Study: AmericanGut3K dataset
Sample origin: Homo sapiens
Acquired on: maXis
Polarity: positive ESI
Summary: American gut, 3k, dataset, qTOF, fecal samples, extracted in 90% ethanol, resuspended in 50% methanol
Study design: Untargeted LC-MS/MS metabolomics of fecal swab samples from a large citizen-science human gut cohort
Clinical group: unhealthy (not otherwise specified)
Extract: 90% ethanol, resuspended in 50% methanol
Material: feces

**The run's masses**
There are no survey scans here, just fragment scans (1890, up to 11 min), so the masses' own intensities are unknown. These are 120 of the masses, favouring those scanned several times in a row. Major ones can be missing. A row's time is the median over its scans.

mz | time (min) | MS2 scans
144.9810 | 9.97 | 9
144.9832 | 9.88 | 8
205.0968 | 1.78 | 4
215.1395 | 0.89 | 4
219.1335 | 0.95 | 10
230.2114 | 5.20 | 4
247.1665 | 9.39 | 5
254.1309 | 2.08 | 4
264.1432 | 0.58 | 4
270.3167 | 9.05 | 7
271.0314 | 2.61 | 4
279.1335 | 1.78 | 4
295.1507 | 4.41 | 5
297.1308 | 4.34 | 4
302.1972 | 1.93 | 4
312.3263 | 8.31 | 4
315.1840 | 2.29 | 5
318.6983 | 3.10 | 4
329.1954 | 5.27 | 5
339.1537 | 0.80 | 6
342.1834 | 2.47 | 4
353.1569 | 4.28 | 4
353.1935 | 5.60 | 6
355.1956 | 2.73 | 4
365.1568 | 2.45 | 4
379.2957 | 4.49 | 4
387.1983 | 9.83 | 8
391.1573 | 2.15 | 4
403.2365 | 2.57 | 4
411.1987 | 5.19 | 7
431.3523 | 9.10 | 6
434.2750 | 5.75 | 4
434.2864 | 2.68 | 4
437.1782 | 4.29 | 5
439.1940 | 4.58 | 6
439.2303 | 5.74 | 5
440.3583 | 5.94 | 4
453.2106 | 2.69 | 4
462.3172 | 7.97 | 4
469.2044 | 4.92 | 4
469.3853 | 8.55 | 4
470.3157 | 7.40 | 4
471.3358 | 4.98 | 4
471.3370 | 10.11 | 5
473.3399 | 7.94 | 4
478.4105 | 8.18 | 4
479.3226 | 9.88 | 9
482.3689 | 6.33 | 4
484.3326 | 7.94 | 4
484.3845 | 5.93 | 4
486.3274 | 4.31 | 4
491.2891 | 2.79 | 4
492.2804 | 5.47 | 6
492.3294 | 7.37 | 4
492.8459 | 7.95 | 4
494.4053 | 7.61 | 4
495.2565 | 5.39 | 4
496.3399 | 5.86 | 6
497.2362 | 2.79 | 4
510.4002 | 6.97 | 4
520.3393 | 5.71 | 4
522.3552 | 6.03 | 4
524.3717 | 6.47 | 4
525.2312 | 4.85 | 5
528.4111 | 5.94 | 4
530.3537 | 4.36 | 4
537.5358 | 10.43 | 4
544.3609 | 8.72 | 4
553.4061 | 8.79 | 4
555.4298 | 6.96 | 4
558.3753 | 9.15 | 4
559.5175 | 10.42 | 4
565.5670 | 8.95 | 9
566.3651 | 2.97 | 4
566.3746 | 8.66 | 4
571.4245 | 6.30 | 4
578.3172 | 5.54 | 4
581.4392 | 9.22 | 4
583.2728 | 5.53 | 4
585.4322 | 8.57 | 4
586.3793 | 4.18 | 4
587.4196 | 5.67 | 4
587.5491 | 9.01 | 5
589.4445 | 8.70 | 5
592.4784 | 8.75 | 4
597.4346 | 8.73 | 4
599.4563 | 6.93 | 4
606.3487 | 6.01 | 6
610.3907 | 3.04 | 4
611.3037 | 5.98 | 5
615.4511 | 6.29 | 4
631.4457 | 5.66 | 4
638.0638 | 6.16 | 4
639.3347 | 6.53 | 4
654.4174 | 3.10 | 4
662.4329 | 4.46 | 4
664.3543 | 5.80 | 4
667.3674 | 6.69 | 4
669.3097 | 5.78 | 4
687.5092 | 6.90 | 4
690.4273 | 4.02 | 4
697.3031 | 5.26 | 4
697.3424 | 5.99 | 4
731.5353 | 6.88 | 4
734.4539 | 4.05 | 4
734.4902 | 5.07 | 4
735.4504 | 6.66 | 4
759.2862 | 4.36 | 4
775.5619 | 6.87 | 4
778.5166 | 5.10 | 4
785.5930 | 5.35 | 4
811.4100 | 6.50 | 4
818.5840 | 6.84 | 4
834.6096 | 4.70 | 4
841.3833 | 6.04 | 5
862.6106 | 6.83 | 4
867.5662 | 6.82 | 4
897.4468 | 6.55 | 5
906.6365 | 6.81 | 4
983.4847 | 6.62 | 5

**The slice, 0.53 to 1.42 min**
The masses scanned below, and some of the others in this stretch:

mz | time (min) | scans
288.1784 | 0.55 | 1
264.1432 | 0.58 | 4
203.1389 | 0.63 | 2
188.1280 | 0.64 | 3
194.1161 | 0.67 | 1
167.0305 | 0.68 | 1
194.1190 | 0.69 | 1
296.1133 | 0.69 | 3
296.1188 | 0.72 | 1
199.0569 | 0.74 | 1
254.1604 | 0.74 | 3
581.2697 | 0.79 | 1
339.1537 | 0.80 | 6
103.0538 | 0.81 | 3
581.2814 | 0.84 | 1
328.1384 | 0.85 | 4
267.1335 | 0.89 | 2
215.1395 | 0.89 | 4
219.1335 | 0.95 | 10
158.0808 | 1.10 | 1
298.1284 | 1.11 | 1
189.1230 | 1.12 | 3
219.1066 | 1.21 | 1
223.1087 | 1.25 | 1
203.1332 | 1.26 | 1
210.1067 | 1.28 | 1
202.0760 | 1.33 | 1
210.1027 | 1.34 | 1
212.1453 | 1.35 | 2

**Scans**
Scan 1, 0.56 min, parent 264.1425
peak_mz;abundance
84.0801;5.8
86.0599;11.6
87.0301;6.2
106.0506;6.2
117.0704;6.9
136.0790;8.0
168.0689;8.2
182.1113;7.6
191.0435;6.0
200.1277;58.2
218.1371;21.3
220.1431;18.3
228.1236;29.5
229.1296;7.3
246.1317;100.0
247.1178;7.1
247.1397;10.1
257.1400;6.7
Ion formula C11H22NO6+; adduct and structure open. This scan alone may not settle the call.

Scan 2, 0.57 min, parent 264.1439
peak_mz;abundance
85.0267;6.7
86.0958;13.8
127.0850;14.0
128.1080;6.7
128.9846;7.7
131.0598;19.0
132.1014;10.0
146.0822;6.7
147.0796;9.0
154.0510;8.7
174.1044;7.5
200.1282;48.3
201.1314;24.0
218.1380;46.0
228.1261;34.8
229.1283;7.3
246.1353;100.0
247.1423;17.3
Ion formula C11H22NO6+; adduct and structure open. This scan alone may not settle the call.

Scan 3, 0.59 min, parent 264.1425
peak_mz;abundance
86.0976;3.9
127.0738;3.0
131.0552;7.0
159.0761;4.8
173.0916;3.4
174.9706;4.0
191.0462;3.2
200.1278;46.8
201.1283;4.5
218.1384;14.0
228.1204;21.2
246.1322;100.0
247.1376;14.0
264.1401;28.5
C11H22NO6+; most likely C11H21NO6 as [M+H]+. No structure assigned. Estimated probability 0.90. Likely class: Carboxylic acids and derivatives. This scan alone may not settle the call.
Assigned peaks:
200.1278 C10H18NO3+ (loss of CH2O2 + H2O)
218.1384 C10H20NO4+ (loss of CH2O2)
246.1322 C11H20NO5+ (loss of H2O)
Chance of each structure for C11H21NO6 [M+H]+:
CC(C)CC(NCC(=O)C(O)C(O)CO)C(=O)O, p=0.17
CC(C)CC(NCC1(O)OCC(O)C1O)C(=O)O (in silico), p=0.05
other, p=0.78

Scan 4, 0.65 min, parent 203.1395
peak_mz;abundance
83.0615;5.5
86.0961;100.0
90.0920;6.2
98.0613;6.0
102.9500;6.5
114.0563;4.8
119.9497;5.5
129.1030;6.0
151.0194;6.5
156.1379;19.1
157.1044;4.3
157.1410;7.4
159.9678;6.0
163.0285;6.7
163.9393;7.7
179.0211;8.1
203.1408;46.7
Tentative composition C9H19N2O3+. Estimated probability 0.79. Likely class: Carboxylic acids and derivatives.
Assigned peaks:
86.0961 C5H12N+
90.0920 C4H12NO+
129.1030 C6H13N2O+ (loss of C3H6O2)
203.1408 C9H19N2O3+ precursor
Chance of each structure for C9H18N2O3 [M+H]+:
Leu-ala, CC(C)CC(N)C(=O)NC(C)C(=O)O, p=0.06
Ala-Ile, CCC(C)C(NC(=O)C(C)N)C(=O)O, p=0.04
other, p=0.90

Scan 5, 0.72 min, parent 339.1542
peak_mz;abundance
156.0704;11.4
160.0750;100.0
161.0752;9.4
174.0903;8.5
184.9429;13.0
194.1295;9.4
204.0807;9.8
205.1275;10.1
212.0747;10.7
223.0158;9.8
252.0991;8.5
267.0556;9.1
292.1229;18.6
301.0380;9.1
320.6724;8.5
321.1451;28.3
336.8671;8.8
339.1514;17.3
Candidate ion formulas, none certain: C16H23N2O6+, score 0.60. If right, neutral C16H22N2O6, [M+H]+. If C16H23N2O6+: fragments: 321.1451 C16H21N2O5+, 204.0807 C15H10N+, 174.0903 C11H12NO+, 160.0750 C10H10NO+.

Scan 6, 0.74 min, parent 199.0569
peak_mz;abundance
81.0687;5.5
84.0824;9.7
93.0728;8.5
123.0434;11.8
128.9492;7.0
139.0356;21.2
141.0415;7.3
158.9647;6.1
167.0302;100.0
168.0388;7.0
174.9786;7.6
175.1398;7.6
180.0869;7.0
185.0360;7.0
Candidate ion formulas, none certain: C10H9F2O2+, score 0.29. Mass differences fit CH4O to 167.0302, C2H4O2 to 139.0356.

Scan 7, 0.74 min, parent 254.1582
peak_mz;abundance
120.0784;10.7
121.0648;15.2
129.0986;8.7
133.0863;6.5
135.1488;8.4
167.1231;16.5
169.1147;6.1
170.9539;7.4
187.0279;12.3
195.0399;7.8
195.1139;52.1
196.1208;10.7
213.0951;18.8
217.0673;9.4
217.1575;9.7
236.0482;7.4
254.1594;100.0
Fragments with one fitting formula: 121.0648 C8H9O+.

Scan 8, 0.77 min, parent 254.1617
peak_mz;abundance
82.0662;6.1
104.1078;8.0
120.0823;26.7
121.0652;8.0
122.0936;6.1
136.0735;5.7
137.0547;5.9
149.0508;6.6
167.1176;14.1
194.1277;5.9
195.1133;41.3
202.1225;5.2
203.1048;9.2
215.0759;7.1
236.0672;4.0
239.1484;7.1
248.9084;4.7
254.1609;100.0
C11H20N5O2+; most likely C11H19N5O2 as [M+H]+. No structure assigned. This scan alone may not settle the call. Estimated probability 0.71.
Assigned peaks:
121.0652 C8H9O+
136.0735 C6H8N4+•
167.1176 C9H15N2O+ (loss of C2H5N3O)
194.1277 C10H16N3O+ (loss of CH4N2O)
195.1133 C10H15N2O2+ (loss of CH5N3)
203.1048 C11H13N3O+•
254.1609 C11H20N5O2+ precursor
Chance of each structure for C11H19N5O2 [M+H]+:
Verpacamide A, NC(N)=NCCCC1NC(=O)C2CCCN2C1=O, p=0.29
other, p=0.71

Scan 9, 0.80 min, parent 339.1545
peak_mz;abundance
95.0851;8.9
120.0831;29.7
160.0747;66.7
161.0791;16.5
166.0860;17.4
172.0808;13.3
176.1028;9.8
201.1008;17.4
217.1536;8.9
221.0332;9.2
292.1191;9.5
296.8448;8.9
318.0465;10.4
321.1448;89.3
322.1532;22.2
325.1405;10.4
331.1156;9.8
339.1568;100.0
Fragments with one fitting formula: 95.0851 C7H11+.

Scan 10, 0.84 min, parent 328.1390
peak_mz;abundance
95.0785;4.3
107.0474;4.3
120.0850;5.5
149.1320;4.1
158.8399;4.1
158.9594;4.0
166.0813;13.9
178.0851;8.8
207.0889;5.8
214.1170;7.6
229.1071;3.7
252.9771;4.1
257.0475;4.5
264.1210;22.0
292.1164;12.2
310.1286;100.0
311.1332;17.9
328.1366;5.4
C15H22NO7+; most likely C15H21NO7 as [M+H]+. No structure assigned. Estimated probability 0.81.
Assigned peaks:
149.1320 C11H17+
178.0851 C10H12NO2+
292.1164 C15H18NO5+ (loss of 2 H2O)
310.1286 C15H20NO6+ (loss of H2O)
328.1366 C15H22NO7+ precursor

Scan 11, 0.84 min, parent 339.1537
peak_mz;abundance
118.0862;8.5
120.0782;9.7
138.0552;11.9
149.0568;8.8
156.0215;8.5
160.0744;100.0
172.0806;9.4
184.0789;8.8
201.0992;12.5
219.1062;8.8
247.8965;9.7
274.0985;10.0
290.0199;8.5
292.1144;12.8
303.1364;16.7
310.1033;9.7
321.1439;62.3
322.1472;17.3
Fragments with one fitting formula: 138.0552 C7H8NO2+, 118.0862 C5H12NO2+.

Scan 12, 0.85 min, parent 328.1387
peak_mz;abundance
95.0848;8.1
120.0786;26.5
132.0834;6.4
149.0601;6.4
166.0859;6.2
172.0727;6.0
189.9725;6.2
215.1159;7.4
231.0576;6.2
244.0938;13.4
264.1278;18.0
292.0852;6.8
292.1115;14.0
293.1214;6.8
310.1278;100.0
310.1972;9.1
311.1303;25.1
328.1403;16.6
C15H22NO7+; most likely C15H21NO7 as [M+H]+. No structure assigned. Estimated probability 0.73.
Assigned peaks:
95.0848 C7H11+
149.0601 C9H9O2+
166.0859 C9H12NO2+
244.0938 C11H16O6+•
310.1278 C15H20NO6+ (loss of H2O)
328.1403 C15H22NO7+ precursor

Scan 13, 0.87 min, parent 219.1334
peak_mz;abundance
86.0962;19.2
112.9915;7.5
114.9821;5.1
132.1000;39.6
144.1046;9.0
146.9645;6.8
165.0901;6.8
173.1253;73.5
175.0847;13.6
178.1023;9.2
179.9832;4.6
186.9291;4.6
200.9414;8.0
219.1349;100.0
Ion formula C9H19N2O4+; adduct and structure open. This scan alone may not settle the call.

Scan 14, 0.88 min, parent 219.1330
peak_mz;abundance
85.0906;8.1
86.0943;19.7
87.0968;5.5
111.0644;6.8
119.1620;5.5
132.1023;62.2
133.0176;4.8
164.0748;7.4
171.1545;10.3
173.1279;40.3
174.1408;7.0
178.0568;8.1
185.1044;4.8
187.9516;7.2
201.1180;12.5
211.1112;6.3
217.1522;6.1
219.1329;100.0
C9H19N2O4+; most likely C9H18N2O4 as [M+H]+. No structure assigned. Estimated probability 0.90. Likely class: Carboxylic acids and derivatives. This scan alone may not settle the call.
Assigned peaks:
132.1023 C6H14NO2+ (loss of C3H5NO2)
173.1279 C8H17N2O2+ (loss of CH2O2)
219.1329 C9H19N2O4+ precursor
Chance of each structure for C9H18N2O4 [M+H]+:
Serylleucine, CC(C)CC(NC(=O)C(N)CO)C(=O)O, p=0.39
CC(C)CC(NC(=O)C(O)CN)C(=O)O, p=0.12
Ser-Ile, CCC(C)C(NC(=O)C(N)CO)C(=O)O, p=0.03
other, p=0.46

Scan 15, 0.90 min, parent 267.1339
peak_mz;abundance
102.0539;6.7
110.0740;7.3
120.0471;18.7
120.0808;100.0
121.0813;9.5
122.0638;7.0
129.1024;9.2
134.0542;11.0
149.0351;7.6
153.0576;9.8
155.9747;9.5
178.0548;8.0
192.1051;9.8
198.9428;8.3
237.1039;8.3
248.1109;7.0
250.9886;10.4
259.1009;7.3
C13H19N2O4+; most likely C13H18N2O4 as [M+H]+. No structure assigned. Estimated probability 0.79. Likely class: Carboxylic acids and derivatives.
Assigned peaks:
102.0539 C4H8NO2+
120.0808 C8H10N+
129.1024 C6H13N2O+
149.0351 C7H5N2O2+

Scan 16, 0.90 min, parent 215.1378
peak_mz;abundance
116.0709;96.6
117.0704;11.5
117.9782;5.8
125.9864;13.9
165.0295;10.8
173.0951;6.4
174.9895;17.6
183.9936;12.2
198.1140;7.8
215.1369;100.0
Fragments with one fitting formula: 116.0709 C5H10NO2+.

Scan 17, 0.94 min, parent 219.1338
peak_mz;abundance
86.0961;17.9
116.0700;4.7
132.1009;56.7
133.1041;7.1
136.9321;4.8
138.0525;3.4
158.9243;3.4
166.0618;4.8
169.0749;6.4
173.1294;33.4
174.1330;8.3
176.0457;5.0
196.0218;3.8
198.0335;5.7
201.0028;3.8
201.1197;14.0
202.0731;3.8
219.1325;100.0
Ion formula C9H19N2O4+; adduct and structure open. This scan alone may not settle the call.

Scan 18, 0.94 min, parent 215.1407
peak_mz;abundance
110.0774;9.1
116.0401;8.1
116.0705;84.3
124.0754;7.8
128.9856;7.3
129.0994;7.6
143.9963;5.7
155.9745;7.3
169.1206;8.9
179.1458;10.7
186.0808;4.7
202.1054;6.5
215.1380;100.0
Fragments with one fitting formula: 124.0754 C7H10NO+, 116.0705 C5H10NO2+.

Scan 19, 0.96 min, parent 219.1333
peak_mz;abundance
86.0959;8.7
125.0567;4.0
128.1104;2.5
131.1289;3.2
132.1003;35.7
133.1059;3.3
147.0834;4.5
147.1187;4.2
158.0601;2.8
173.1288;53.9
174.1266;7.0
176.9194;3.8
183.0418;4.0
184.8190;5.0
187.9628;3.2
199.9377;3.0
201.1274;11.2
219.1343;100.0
C9H19N2O4+; most likely C9H18N2O4 as [M+H]+. No structure assigned. Estimated probability 0.90. Likely class: Carboxylic acids and derivatives. This scan alone may not settle the call.
Assigned peaks:
86.0959 C5H12N+
173.1288 C8H17N2O2+ (loss of CH2O2)
219.1343 C9H19N2O4+ precursor
Chance of each structure for C9H18N2O4 [M+H]+:
Serylleucine, CC(C)CC(NC(=O)C(N)CO)C(=O)O, p=0.39
CC(C)CC(NC(=O)C(O)CN)C(=O)O, p=0.12
Ser-Ile, CCC(C)C(NC(=O)C(N)CO)C(=O)O, p=0.03
other, p=0.46

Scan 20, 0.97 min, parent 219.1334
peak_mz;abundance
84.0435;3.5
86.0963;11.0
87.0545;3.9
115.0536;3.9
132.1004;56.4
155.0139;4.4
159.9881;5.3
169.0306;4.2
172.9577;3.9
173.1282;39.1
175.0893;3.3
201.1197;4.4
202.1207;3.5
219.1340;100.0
Ion formula C9H19N2O4+; adduct and structure open. This scan alone may not settle the call.

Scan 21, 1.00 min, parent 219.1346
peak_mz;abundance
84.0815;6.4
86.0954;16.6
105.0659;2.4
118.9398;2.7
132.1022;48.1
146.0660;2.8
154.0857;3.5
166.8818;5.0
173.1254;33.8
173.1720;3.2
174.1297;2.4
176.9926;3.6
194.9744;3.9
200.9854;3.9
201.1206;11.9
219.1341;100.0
C9H19N2O4+; most likely C9H18N2O4 as [M+H]+. No structure assigned. Estimated probability 0.83. Likely class: Carboxylic acids and derivatives. This scan alone may not settle the call.
Assigned peaks:
84.0815 C5H10N+
86.0954 C5H12N+
105.0659 C3H9N2O2+
132.1022 C6H14NO2+ (loss of C3H5NO2)
154.0857 C8H12NO2+
219.1341 C9H19N2O4+ precursor
Chance of each structure for C9H18N2O4 [M+H]+:
Serylleucine, CC(C)CC(NC(=O)C(N)CO)C(=O)O, p=0.26
CC(C)CC(NC(=O)C(O)CN)C(=O)O, p=0.05
other, p=0.69

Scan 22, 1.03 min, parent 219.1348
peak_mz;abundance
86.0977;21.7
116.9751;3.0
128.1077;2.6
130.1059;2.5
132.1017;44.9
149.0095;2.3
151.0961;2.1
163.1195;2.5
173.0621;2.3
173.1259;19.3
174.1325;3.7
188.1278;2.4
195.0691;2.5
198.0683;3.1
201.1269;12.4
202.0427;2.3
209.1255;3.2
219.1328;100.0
Tentative composition C9H19N2O4+. This scan alone may not settle the call.

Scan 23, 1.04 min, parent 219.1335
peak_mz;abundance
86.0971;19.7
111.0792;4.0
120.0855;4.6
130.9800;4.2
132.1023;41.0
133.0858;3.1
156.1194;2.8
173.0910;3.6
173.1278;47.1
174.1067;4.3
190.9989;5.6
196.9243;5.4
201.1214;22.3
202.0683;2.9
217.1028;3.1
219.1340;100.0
C9H19N2O4+; most likely C9H18N2O4 as [M+H]+. No structure assigned. Estimated probability 0.85. Likely class: Carboxylic acids and derivatives. This scan alone may not settle the call.
Assigned peaks:
86.0971 C5H12N+
132.1023 C6H14NO2+ (loss of C3H5NO2)
173.0910 C7H13N2O3+ (loss of C2H6O)
173.1278 C8H17N2O2+ (loss of CH2O2)
219.1340 C9H19N2O4+ precursor
Chance of each structure for C9H18N2O4 [M+H]+:
Serylleucine, CC(C)CC(NC(=O)C(N)CO)C(=O)O, p=0.29
CC(C)CC(NC(=O)C(O)CN)C(=O)O, p=0.06
other, p=0.65

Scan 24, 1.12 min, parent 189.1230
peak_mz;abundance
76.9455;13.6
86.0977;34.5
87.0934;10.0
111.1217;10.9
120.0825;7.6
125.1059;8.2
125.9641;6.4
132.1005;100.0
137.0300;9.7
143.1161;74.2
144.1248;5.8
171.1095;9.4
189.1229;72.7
Ion formula C8H17N2O3+; adduct and structure open. This scan alone may not settle the call.

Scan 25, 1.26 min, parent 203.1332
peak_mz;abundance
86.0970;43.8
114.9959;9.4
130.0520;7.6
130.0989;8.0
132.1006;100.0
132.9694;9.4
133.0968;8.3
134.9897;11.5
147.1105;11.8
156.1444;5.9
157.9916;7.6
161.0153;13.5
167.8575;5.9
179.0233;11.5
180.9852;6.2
Fragments with one fitting formula: 86.0970 C5H12N+. Commonly read as 86.0970 (leucine or isoleucine immonium), though other structures fit.

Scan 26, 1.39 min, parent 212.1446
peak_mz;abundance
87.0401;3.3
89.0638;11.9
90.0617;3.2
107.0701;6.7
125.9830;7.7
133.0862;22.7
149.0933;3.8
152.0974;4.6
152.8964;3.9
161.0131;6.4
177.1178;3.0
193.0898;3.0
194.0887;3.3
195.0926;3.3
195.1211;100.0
Unknown.

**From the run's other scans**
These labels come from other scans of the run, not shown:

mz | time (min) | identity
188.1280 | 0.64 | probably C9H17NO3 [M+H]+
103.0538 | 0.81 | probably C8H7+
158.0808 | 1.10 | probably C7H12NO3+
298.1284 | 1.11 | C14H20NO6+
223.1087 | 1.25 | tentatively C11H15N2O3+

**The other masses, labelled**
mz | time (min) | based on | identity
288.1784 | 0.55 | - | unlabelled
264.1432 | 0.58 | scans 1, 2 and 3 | probably C11H21NO6 [M+H]+
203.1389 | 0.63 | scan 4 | tentatively C9H19N2O3+
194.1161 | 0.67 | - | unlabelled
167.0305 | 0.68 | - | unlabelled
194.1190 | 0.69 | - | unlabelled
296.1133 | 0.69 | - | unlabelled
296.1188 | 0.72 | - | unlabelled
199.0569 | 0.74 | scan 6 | unlabelled
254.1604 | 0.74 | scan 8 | probably C11H19N5O2 [M+H]+
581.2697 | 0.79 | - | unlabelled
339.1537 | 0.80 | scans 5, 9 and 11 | unlabelled
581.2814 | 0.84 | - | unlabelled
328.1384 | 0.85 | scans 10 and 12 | probably C15H21NO7 [M+H]+
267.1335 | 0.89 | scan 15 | probably C13H18N2O4 [M+H]+
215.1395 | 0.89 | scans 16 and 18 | unlabelled
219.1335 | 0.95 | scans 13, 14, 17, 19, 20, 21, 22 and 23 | probably C9H18N2O4 [M+H]+
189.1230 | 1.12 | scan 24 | probably C8H17N2O3+
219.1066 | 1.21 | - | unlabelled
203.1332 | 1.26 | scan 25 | unlabelled
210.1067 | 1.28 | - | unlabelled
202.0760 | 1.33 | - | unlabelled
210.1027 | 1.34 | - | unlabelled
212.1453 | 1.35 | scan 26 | unlabelled